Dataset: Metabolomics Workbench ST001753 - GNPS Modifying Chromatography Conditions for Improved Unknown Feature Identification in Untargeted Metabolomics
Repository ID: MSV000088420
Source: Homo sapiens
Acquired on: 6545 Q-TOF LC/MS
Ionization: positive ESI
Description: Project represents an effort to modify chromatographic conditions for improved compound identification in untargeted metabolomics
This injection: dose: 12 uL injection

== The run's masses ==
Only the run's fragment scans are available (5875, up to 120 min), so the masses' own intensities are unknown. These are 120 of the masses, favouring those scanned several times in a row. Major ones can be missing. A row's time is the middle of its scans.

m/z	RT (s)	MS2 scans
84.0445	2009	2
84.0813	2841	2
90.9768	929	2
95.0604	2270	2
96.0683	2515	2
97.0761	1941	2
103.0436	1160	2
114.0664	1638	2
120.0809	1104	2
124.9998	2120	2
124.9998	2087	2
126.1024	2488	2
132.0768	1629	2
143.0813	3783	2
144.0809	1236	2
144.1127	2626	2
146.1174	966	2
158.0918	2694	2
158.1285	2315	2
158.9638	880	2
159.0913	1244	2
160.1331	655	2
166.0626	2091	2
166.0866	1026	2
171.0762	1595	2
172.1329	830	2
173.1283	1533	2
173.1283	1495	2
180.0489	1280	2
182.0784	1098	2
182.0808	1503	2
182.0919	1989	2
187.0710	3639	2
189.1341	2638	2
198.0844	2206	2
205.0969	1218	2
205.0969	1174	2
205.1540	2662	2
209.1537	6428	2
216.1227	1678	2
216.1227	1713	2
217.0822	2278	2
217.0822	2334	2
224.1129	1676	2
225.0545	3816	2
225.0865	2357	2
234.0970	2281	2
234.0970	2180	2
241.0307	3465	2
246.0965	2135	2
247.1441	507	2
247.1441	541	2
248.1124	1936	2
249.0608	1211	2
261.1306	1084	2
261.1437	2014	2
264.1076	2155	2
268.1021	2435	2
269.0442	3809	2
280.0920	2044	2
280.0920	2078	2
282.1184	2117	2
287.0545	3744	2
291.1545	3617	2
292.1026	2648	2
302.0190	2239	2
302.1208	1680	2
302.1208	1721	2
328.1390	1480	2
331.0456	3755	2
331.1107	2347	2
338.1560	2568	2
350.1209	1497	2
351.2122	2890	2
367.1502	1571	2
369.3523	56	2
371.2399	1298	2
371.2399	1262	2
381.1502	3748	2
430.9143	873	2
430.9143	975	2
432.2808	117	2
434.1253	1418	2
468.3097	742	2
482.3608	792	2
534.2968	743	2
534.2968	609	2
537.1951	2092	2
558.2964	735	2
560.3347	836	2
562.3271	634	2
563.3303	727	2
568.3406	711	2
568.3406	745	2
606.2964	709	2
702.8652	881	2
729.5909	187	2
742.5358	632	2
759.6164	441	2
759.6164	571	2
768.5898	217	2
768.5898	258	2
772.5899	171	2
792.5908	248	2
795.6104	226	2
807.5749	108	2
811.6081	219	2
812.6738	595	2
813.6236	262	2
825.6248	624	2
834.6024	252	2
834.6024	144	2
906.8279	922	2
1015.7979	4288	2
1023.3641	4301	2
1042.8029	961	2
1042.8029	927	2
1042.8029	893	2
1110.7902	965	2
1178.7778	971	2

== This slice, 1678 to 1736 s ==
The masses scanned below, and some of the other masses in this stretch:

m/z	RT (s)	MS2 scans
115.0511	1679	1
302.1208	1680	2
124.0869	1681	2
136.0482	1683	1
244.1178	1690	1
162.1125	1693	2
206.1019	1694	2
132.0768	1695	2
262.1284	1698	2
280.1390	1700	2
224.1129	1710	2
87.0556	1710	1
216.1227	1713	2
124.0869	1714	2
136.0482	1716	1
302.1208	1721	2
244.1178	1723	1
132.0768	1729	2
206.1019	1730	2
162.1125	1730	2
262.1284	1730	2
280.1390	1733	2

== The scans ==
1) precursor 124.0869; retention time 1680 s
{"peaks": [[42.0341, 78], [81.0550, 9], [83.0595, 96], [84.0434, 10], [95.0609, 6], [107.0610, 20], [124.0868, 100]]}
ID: The ion is C6H10N3+. Estimated probability 1.00.
Peak formulas, by exact mass: m/z 42.0341 C2H4N+ (C4H6N2 lost); m/z 83.0595 C4H7N2+ (C2H3N lost); m/z 95.0609 C5H7N2+ (CH3N lost); m/z 107.0610 C6H7N2+ (NH3 lost); m/z 124.0868 C6H10N3+ (precursor)

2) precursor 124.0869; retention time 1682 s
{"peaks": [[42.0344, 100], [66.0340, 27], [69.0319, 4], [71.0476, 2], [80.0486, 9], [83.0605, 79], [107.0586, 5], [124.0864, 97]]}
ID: The ion is C6H10N3+. Estimated probability 1.00.
Peak formulas, by exact mass: m/z 42.0344 C2H4N+ (C4H6N2 lost); m/z 66.0340 C4H4N+ (C2H6N2 lost); m/z 80.0486 C5H6N+ (CH4N2 lost); m/z 83.0605 C4H7N2+ (C2H3N lost); m/z 124.0864 C6H10N3+ (precursor)

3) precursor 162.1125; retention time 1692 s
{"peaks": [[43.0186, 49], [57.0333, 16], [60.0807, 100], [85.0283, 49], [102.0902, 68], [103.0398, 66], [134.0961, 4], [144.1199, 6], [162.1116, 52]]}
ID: The ion is C7H16NO3+. Estimated probability 1.00. Class: Organonitrogen compounds.
Peak formulas, by exact mass: m/z 43.0186 C2H3O+; m/z 57.0333 C3H5O+; m/z 60.0807 C3H10N+; m/z 85.0283 C4H5O2+; m/z 102.0902 C5H12NO+ (C2H4O2 lost); m/z 103.0398 C4H7O3+ (C3H9N lost); m/z 162.1116 C7H16NO3+ (precursor)

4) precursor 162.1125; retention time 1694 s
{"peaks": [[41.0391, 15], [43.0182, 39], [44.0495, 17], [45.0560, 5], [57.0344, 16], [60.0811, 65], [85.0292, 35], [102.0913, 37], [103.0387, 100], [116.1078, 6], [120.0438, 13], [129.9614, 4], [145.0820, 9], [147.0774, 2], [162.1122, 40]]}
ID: The ion is C7H16NO3+. Estimated probability 1.00. Class: Organonitrogen compounds.
Peak formulas, by exact mass: m/z 41.0391 C3H5+; m/z 43.0182 C2H3O+; m/z 44.0495 C2H6N+; m/z 57.0344 C3H5O+; m/z 60.0811 C3H10N+; m/z 85.0292 C4H5O2+; m/z 102.0913 C5H12NO+ (C2H4O2 lost); m/z 103.0387 C4H7O3+ (C3H9N lost); m/z 116.1078 C6H14NO+ (CH2O2 lost); m/z 162.1122 C7H16NO3+ (precursor)

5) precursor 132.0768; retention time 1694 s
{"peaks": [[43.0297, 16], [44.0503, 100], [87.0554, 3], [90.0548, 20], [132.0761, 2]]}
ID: Best structure, with high confidence: Creatine, CN(CC(=O)O)C(=N)N (C4H9N3O2, [M+H]+). Estimated probability 0.91. Class: Carboxylic acids and derivatives.
Peak formulas, by exact mass: m/z 44.0503 C2H6N+ (C2H4N2O2 lost); m/z 90.0548 C3H8NO2+ (CH2N2 lost); m/z 132.0761 C4H10N3O2+ (precursor)
Ranked candidates for C4H9N3O2 [M+H]+: 91% Creatine, CN(CC(=O)O)C(=N)N; 9% none of these

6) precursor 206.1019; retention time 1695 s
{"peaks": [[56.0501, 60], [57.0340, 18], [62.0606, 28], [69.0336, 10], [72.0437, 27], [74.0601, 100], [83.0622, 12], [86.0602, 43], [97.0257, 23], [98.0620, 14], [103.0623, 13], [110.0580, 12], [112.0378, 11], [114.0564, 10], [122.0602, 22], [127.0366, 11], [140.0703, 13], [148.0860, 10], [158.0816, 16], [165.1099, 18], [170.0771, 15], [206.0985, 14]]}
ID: The ion is C8H16NO5+. Estimated probability 0.97.
Peak formulas, by exact mass: m/z 56.0501 C3H6N+; m/z 57.0340 C3H5O+; m/z 62.0606 C2H8NO+; m/z 69.0336 C4H5O+; m/z 72.0437 C3H6NO+; m/z 74.0601 C3H8NO+; m/z 86.0602 C4H8NO+; m/z 122.0602 C7H8NO+; m/z 140.0703 C7H10NO2+; m/z 158.0816 C7H12NO3+ (CH4O2 lost)
Ranked candidates for C8H15NO5 [M+H]+: 19% Casuarine, OCC1C(O)C(O)C2C(O)C(O)CN12; 5% 1-Deoxy-N-acetylglucosamine, CC(=O)NC1COC(CO)C(O)C1O; 76% none of these

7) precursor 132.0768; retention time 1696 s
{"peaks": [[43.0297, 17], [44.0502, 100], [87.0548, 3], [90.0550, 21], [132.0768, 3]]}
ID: Best structure, with high confidence: Creatine, CN(CC(=O)O)C(=N)N (C4H9N3O2, [M+H]+). Estimated probability 0.91. Class: Carboxylic acids and derivatives.
Peak formulas, by exact mass: m/z 44.0502 C2H6N+ (C2H4N2O2 lost); m/z 90.0550 C3H8NO2+ (CH2N2 lost); m/z 132.0768 C4H10N3O2+ (precursor)
Ranked candidates for C4H9N3O2 [M+H]+: 91% Creatine, CN(CC(=O)O)C(=N)N; 9% none of these

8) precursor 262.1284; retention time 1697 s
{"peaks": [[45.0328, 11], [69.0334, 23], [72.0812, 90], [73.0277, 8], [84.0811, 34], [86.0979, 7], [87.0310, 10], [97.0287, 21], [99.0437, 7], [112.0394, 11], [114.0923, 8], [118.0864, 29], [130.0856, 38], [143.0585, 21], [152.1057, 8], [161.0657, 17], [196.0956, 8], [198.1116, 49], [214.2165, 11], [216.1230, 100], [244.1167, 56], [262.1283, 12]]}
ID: The ion is C11H20NO6+. Estimated probability 1.00. Class: Carboxylic acids and derivatives.
Peak formulas, by exact mass: m/z 45.0328 C2H5O+; m/z 69.0334 C4H5O+; m/z 72.0812 C4H10N+; m/z 73.0277 C3H5O2+; m/z 84.0811 C5H10N+; m/z 97.0287 C5H5O2+; m/z 99.0437 C5H7O2+; m/z 112.0394 C5H6NO2+; m/z 118.0864 C5H12NO2+; m/z 130.0856 C6H12NO2+; m/z 196.0956 C10H14NO3+; m/z 198.1116 C10H16NO3+ (CH2O2 + H2O lost); m/z 216.1230 C10H18NO4+ (CH2O2 lost); m/z 244.1167 C11H18NO5+ (H2O lost); m/z 262.1283 C11H20NO6+ (precursor)

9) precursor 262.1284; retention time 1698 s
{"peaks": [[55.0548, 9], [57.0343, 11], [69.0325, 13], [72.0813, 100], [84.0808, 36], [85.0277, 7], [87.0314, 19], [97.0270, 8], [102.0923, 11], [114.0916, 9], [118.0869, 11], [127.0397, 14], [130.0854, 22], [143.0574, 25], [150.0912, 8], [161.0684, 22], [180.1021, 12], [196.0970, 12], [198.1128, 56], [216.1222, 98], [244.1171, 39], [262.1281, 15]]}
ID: The ion is C11H20NO6+. Estimated probability 1.00. Class: Carboxylic acids and derivatives.
Peak formulas, by exact mass: m/z 55.0548 C4H7+; m/z 57.0343 C3H5O+; m/z 69.0325 C4H5O+; m/z 72.0813 C4H10N+; m/z 84.0808 C5H10N+; m/z 85.0277 C4H5O2+; m/z 114.0916 C6H12NO+; m/z 118.0869 C5H12NO2+; m/z 127.0397 C6H7O3+; m/z 130.0854 C6H12NO2+; m/z 150.0912 C9H12NO+; m/z 180.1021 C10H14NO2+; m/z 196.0970 C10H14NO3+; m/z 198.1128 C10H16NO3+ (CH2O2 + H2O lost); m/z 216.1222 C10H18NO4+ (CH2O2 lost); m/z 244.1171 C11H18NO5+ (H2O lost); m/z 262.1281 C11H20NO6+ (precursor)

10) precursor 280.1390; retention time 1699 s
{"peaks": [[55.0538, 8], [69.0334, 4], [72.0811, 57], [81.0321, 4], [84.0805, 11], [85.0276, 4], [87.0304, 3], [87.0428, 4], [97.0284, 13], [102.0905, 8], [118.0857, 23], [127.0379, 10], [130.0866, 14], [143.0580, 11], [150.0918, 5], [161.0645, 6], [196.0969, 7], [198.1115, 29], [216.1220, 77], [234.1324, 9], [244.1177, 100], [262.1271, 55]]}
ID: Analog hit: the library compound | CC(C)(C)C(N)C(=O)OCC(=O)C(O)C(O)C(O)CO | [M+H]+ | delta -14.0157 | -CH2. So [M+H]+ of C11H21NO7. Suggests one CH2 fewer (demethylated form or lower homolog). Treat the relationship as a lead only.
Peak formulas, by exact mass: m/z 55.0538 C4H7+; m/z 72.0811 C4H10N+; m/z 84.0805 C5H10N+; m/z 85.0276 C4H5O2+; m/z 97.0284 C5H5O2+; m/z 102.0905 C5H12NO+; m/z 118.0857 C5H12NO2+; m/z 130.0866 C6H12NO2+; m/z 150.0918 C9H12NO+; m/z 196.0969 C10H14NO3+; m/z 198.1115 C10H16NO3+; m/z 216.1220 C10H18NO4+ (CH2O2 + H2O lost); m/z 234.1324 C10H20NO5+ (CH2O2 lost); m/z 244.1177 C11H18NO5+ (2 H2O lost); m/z 262.1271 C11H20NO6+ (H2O lost)

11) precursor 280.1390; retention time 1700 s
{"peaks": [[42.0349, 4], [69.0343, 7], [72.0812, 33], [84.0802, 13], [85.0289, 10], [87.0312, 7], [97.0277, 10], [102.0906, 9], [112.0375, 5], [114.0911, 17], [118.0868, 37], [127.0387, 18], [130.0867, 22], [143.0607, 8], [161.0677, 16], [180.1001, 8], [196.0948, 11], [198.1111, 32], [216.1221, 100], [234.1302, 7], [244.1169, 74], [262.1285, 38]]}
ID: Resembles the [M+H]+ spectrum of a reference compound (CC(C)(C)C(N)C(=O)OCC(=O)C(O)C(O)C(O)CO, m/z 294.1547); the precursor differs by -CH2. That gives C11H21NO7 ([M+H]+). The link is tentative.
Peak formulas, by exact mass: m/z 72.0812 C4H10N+; m/z 84.0802 C5H10N+; m/z 85.0289 C4H5O2+; m/z 97.0277 C5H5O2+; m/z 102.0906 C5H12NO+; m/z 114.0911 C6H12NO+; m/z 118.0868 C5H12NO2+; m/z 130.0867 C6H12NO2+; m/z 216.1221 C10H18NO4+ (CH2O2 + H2O lost); m/z 244.1169 C11H18NO5+ (2 H2O lost); m/z 262.1285 C11H20NO6+ (H2O lost)

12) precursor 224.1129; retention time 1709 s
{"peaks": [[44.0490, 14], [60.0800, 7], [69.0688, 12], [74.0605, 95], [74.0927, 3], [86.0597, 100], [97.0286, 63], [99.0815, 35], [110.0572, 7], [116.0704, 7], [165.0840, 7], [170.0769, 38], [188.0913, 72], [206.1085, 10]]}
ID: The ion is C8H18NO6+. Estimated probability 0.91.
Peak formulas, by exact mass: m/z 44.0490 C2H6N+; m/z 60.0800 C3H10N+; m/z 74.0605 C3H8NO+; m/z 86.0597 C4H8NO+; m/z 97.0286 C5H5O2+; m/z 116.0704 C5H10NO2+; m/z 188.0913 C8H14NO4+ (2 H2O lost)
Ranked candidates for C8H17NO6 [M+H]+: 11% N-(1,3,4,5,6-pentahydroxyhexan-2-yl)acetamide, CC(=O)NC(CO)C(O)C(O)C(O)CO; 8% 2-aminoethyl beta-glucoside, NCCOC1OC(CO)C(O)C(O)C1O; 6% 3,4,5,6,7-pentahydroxy-1-(methylamino)heptan-2-one, CNCC(=O)C(O)C(O)C(O)C(O)CO; 4% OCCNCC1OC(O)(CO)C(O)C1O; 71% none of these

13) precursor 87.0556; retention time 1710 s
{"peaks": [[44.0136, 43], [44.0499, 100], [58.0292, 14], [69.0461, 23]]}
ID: C3H7N2O+; most likely C3H6N2O as [M+H]+. No structure assigned. Estimated probability 0.96.
Peak formulas, by exact mass: m/z 44.0136 CH2NO+ (C2H5N lost); m/z 44.0499 C2H6N+ (HNCO lost); m/z 58.0292 C2H4NO+ (CH3N lost)
Ranked candidates for C3H6N2O [M+H]+: 18% 1-methyl-1,3-diazetidin-2-one, CN1CNC1=O; 11% 2-Imidazolidinone, O=C1NCCN1; 71% none of these

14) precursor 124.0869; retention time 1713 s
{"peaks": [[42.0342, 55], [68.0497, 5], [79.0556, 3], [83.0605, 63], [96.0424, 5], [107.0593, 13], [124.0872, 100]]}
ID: The ion is C6H10N3+. Estimated probability 1.00.
Peak formulas, by exact mass: m/z 42.0342 C2H4N+ (C4H6N2 lost); m/z 68.0497 C4H6N+ (C2H4N2 lost); m/z 83.0605 C4H7N2+ (C2H3N lost); m/z 107.0593 C6H7N2+ (NH3 lost); m/z 124.0872 C6H10N3+ (precursor)

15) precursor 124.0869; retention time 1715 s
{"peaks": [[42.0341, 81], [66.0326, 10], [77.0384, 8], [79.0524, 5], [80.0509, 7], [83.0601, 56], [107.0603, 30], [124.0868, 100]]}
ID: The ion is C6H10N3+. Estimated probability 1.00.
Peak formulas, by exact mass: m/z 42.0341 C2H4N+ (C4H6N2 lost); m/z 83.0601 C4H7N2+ (C2H3N lost); m/z 107.0603 C6H7N2+ (NH3 lost); m/z 124.0868 C6H10N3+ (precursor)

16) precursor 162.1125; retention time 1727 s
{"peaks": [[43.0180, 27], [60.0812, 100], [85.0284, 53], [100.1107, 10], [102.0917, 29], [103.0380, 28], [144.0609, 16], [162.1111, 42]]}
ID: The ion is C7H16NO3+. Estimated probability 1.00. Class: Organonitrogen compounds.
Peak formulas, by exact mass: m/z 43.0180 C2H3O+; m/z 60.0812 C3H10N+; m/z 85.0284 C4H5O2+; m/z 102.0917 C5H12NO+ (C2H4O2 lost); m/z 103.0380 C4H7O3+ (C3H9N lost); m/z 162.1111 C7H16NO3+ (precursor)

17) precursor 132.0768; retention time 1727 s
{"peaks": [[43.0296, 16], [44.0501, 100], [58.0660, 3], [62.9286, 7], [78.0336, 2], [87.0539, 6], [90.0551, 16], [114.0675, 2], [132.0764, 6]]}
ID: Best structure, with high confidence: Creatine, CN(CC(=O)O)C(=N)N (C4H9N3O2, [M+H]+). Estimated probability 0.90. Class: Carboxylic acids and derivatives.
Peak formulas, by exact mass: m/z 44.0501 C2H6N+ (C2H4N2O2 lost); m/z 90.0551 C3H8NO2+ (CH2N2 lost); m/z 132.0764 C4H10N3O2+ (precursor)
Ranked candidates for C4H9N3O2 [M+H]+: 90% Creatine, CN(CC(=O)O)C(=N)N; 10% none of these

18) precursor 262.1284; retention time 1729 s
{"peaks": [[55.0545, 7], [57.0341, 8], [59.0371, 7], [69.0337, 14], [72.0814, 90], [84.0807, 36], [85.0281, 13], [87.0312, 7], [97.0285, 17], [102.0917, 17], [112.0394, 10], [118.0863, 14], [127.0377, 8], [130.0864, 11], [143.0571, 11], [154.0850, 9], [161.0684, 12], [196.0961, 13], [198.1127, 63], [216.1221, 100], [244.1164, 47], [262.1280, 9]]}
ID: The ion is C11H20NO6+. Estimated probability 1.00. Class: Carboxylic acids and derivatives.
Peak formulas, by exact mass: m/z 55.0545 C4H7+; m/z 57.0341 C3H5O+; m/z 69.0337 C4H5O+; m/z 72.0814 C4H10N+; m/z 84.0807 C5H10N+; m/z 85.0281 C4H5O2+; m/z 97.0285 C5H5O2+; m/z 102.0917 C5H12NO+; m/z 112.0394 C5H6NO2+; m/z 118.0863 C5H12NO2+; m/z 130.0864 C6H12NO2+; m/z 196.0961 C10H14NO3+; m/z 198.1127 C10H16NO3+ (CH2O2 + H2O lost); m/z 216.1221 C10H18NO4+ (CH2O2 lost); m/z 244.1164 C11H18NO5+ (H2O lost); m/z 262.1280 C11H20NO6+ (precursor)

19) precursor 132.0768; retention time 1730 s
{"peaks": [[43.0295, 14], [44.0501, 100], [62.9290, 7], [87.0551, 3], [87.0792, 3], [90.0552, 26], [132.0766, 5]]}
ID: Putatively Creatine (C4H9N3O2, [M+H]+): CN(CC(=O)O)C(=N)N. Belongs to Organic acids and derivatives / Carboxylic acids and derivatives.
Peak formulas, by exact mass: m/z 44.0501 C2H6N+ (C2H4N2O2 lost); m/z 87.0551 C3H7N2O+ (CH3NO lost); m/z 90.0552 C3H8NO2+ (CH2N2 lost); m/z 132.0766 C4H10N3O2+ (precursor)

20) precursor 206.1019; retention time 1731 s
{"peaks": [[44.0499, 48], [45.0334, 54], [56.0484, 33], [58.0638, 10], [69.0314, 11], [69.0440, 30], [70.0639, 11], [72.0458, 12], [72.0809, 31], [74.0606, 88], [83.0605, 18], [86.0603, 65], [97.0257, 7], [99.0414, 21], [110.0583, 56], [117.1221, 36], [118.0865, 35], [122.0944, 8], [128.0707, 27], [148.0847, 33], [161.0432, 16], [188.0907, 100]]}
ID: The ion is C8H16NO5+. Estimated probability 0.97.
Peak formulas, by exact mass: m/z 44.0499 C2H6N+; m/z 45.0334 C2H5O+; m/z 72.0809 C4H10N+; m/z 74.0606 C3H8NO+; m/z 86.0603 C4H8NO+; m/z 118.0865 C5H12NO2+ (C3H4O3 lost); m/z 128.0707 C6H10NO2+ (C2H6O3 lost); m/z 188.0907 C8H14NO4+ (H2O lost)

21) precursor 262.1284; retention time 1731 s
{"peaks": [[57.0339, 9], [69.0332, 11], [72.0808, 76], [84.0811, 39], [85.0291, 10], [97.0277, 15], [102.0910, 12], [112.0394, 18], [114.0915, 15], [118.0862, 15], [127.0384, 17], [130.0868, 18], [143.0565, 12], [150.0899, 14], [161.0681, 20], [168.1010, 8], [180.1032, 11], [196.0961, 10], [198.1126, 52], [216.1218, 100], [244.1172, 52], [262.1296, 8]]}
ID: The ion is C11H20NO6+. Estimated probability 1.00. Class: Carboxylic acids and derivatives.
Peak formulas, by exact mass: m/z 57.0339 C3H5O+; m/z 69.0332 C4H5O+; m/z 72.0808 C4H10N+; m/z 84.0811 C5H10N+; m/z 85.0291 C4H5O2+; m/z 97.0277 C5H5O2+; m/z 102.0910 C5H12NO+; m/z 112.0394 C5H6NO2+; m/z 114.0915 C6H12NO+; m/z 118.0862 C5H12NO2+; m/z 127.0384 C6H7O3+; m/z 130.0868 C6H12NO2+; m/z 168.1010 C9H14NO2+ (C2H6O4 lost); m/z 196.0961 C10H14NO3+; m/z 198.1126 C10H16NO3+ (CH2O2 + H2O lost); m/z 216.1218 C10H18NO4+ (CH2O2 lost); m/z 244.1172 C11H18NO5+ (H2O lost); m/z 262.1296 C11H20NO6+ (precursor)

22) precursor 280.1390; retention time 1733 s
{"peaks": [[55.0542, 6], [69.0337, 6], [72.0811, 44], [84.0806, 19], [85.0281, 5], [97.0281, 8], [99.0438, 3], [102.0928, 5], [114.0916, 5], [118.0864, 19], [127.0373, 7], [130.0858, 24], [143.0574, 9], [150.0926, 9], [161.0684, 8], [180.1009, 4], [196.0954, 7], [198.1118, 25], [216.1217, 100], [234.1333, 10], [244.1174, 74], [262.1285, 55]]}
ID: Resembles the [M+H]+ spectrum of a known compound (CC(C)(C)C(N)C(=O)OCC(=O)C(O)C(O)C(O)CO, m/z 294.1547); the precursor differs by -CH2. That gives C11H21NO7 ([M+H]+). Most simply one CH2 fewer (demethylated form or lower homolog), position undetermined. The scaffold is a hypothesis.
Peak formulas, by exact mass: m/z 55.0542 C4H7+; m/z 72.0811 C4H10N+; m/z 84.0806 C5H10N+; m/z 85.0281 C4H5O2+; m/z 97.0281 C5H5O2+; m/z 114.0916 C6H12NO+; m/z 118.0864 C5H12NO2+; m/z 130.0858 C6H12NO2+; m/z 198.1118 C10H16NO3+; m/z 216.1217 C10H18NO4+ (CH2O2 + H2O lost); m/z 234.1333 C10H20NO5+ (CH2O2 lost); m/z 244.1174 C11H18NO5+ (2 H2O lost); m/z 262.1285 C11H20NO6+ (H2O lost)

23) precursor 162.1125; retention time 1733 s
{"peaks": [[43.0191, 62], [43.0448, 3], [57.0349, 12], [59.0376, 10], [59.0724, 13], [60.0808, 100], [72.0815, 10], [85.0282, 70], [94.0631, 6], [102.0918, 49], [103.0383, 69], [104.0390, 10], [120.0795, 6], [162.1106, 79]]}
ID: Carnitine, C7H15NO3, [M+H]+, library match (level 2). SMILES C(C(=O)[O-])C(O)C[N+](C)(C)C. Compound class: Organonitrogen compounds.
Peak formulas, by exact mass: m/z 60.0808 C3H10N+ protonated trimethylamine; m/z 85.0282 C4H5O2+ acylcarnitine marker; m/z 102.0918 C5H12NO+ (C2H4O2 lost); m/z 103.0383 C4H7O3+ (C3H9N lost); m/z 162.1106 C7H16NO3+ (precursor)

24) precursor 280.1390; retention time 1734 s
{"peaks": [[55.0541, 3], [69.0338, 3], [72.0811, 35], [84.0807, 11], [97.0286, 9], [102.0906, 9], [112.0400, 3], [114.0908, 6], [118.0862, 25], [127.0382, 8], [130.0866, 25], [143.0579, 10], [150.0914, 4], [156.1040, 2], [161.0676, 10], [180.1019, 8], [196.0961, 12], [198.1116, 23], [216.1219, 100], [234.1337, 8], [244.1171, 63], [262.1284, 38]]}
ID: Level 3: related to the [M+H]+ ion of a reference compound, CC(C)(C)C(N)C(=O)OCC(=O)C(O)C(O)C(O)CO, with -CH2 (-14.0157 Da). Ion C11H22NO7+, neutral C11H21NO7. Most simply one CH2 fewer (demethylated form or lower homolog), position undetermined. The scaffold is a hypothesis.
Peak formulas, by exact mass: m/z 55.0541 C4H7+; m/z 72.0811 C4H10N+; m/z 84.0807 C5H10N+; m/z 97.0286 C5H5O2+; m/z 102.0906 C5H12NO+; m/z 114.0908 C6H12NO+; m/z 118.0862 C5H12NO2+; m/z 130.0866 C6H12NO2+; m/z 150.0914 C9H12NO+; m/z 196.0961 C10H14NO3+; m/z 198.1116 C10H16NO3+; m/z 216.1219 C10H18NO4+ (CH2O2 + H2O lost); m/z 234.1337 C10H20NO5+ (CH2O2 lost); m/z 244.1171 C11H18NO5+ (2 H2O lost); m/z 262.1284 C11H20NO6+ (H2O lost)

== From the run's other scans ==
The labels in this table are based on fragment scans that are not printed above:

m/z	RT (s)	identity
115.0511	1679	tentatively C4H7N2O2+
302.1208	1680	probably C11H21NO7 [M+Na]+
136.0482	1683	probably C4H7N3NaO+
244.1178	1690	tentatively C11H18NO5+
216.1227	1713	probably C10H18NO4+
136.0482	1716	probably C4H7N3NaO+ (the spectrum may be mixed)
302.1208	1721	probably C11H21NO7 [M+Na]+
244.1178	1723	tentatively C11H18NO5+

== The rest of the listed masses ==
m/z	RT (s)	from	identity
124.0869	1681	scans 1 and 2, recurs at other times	C6H10N3+ (perhaps background, or a peak's tail)
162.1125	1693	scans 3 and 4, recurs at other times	C7H16NO3+ (perhaps background, or a peak's tail)
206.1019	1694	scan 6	C8H16NO5+
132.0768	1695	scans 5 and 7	Creatine, C4H9N3O2 [M+H]+
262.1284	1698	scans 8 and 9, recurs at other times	C11H20NO6+ (perhaps background, or a peak's tail)
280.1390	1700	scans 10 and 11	probably C11H21NO7 [M+H]+
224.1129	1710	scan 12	C8H18NO6+
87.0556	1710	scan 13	probably C3H6N2O [M+H]+
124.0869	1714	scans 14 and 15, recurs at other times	C6H10N3+ (perhaps background, or a peak's tail)
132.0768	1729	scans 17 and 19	Creatine, C4H9N3O2 [M+H]+
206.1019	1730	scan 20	C8H16NO5+
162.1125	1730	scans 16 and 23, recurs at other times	putatively Carnitine, C7H15NO3 [M+H]+ (perhaps background, or a peak's tail)
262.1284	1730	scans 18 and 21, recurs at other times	C11H20NO6+ (perhaps background, or a peak's tail)
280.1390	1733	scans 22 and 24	probably C11H21NO7 [M+H]+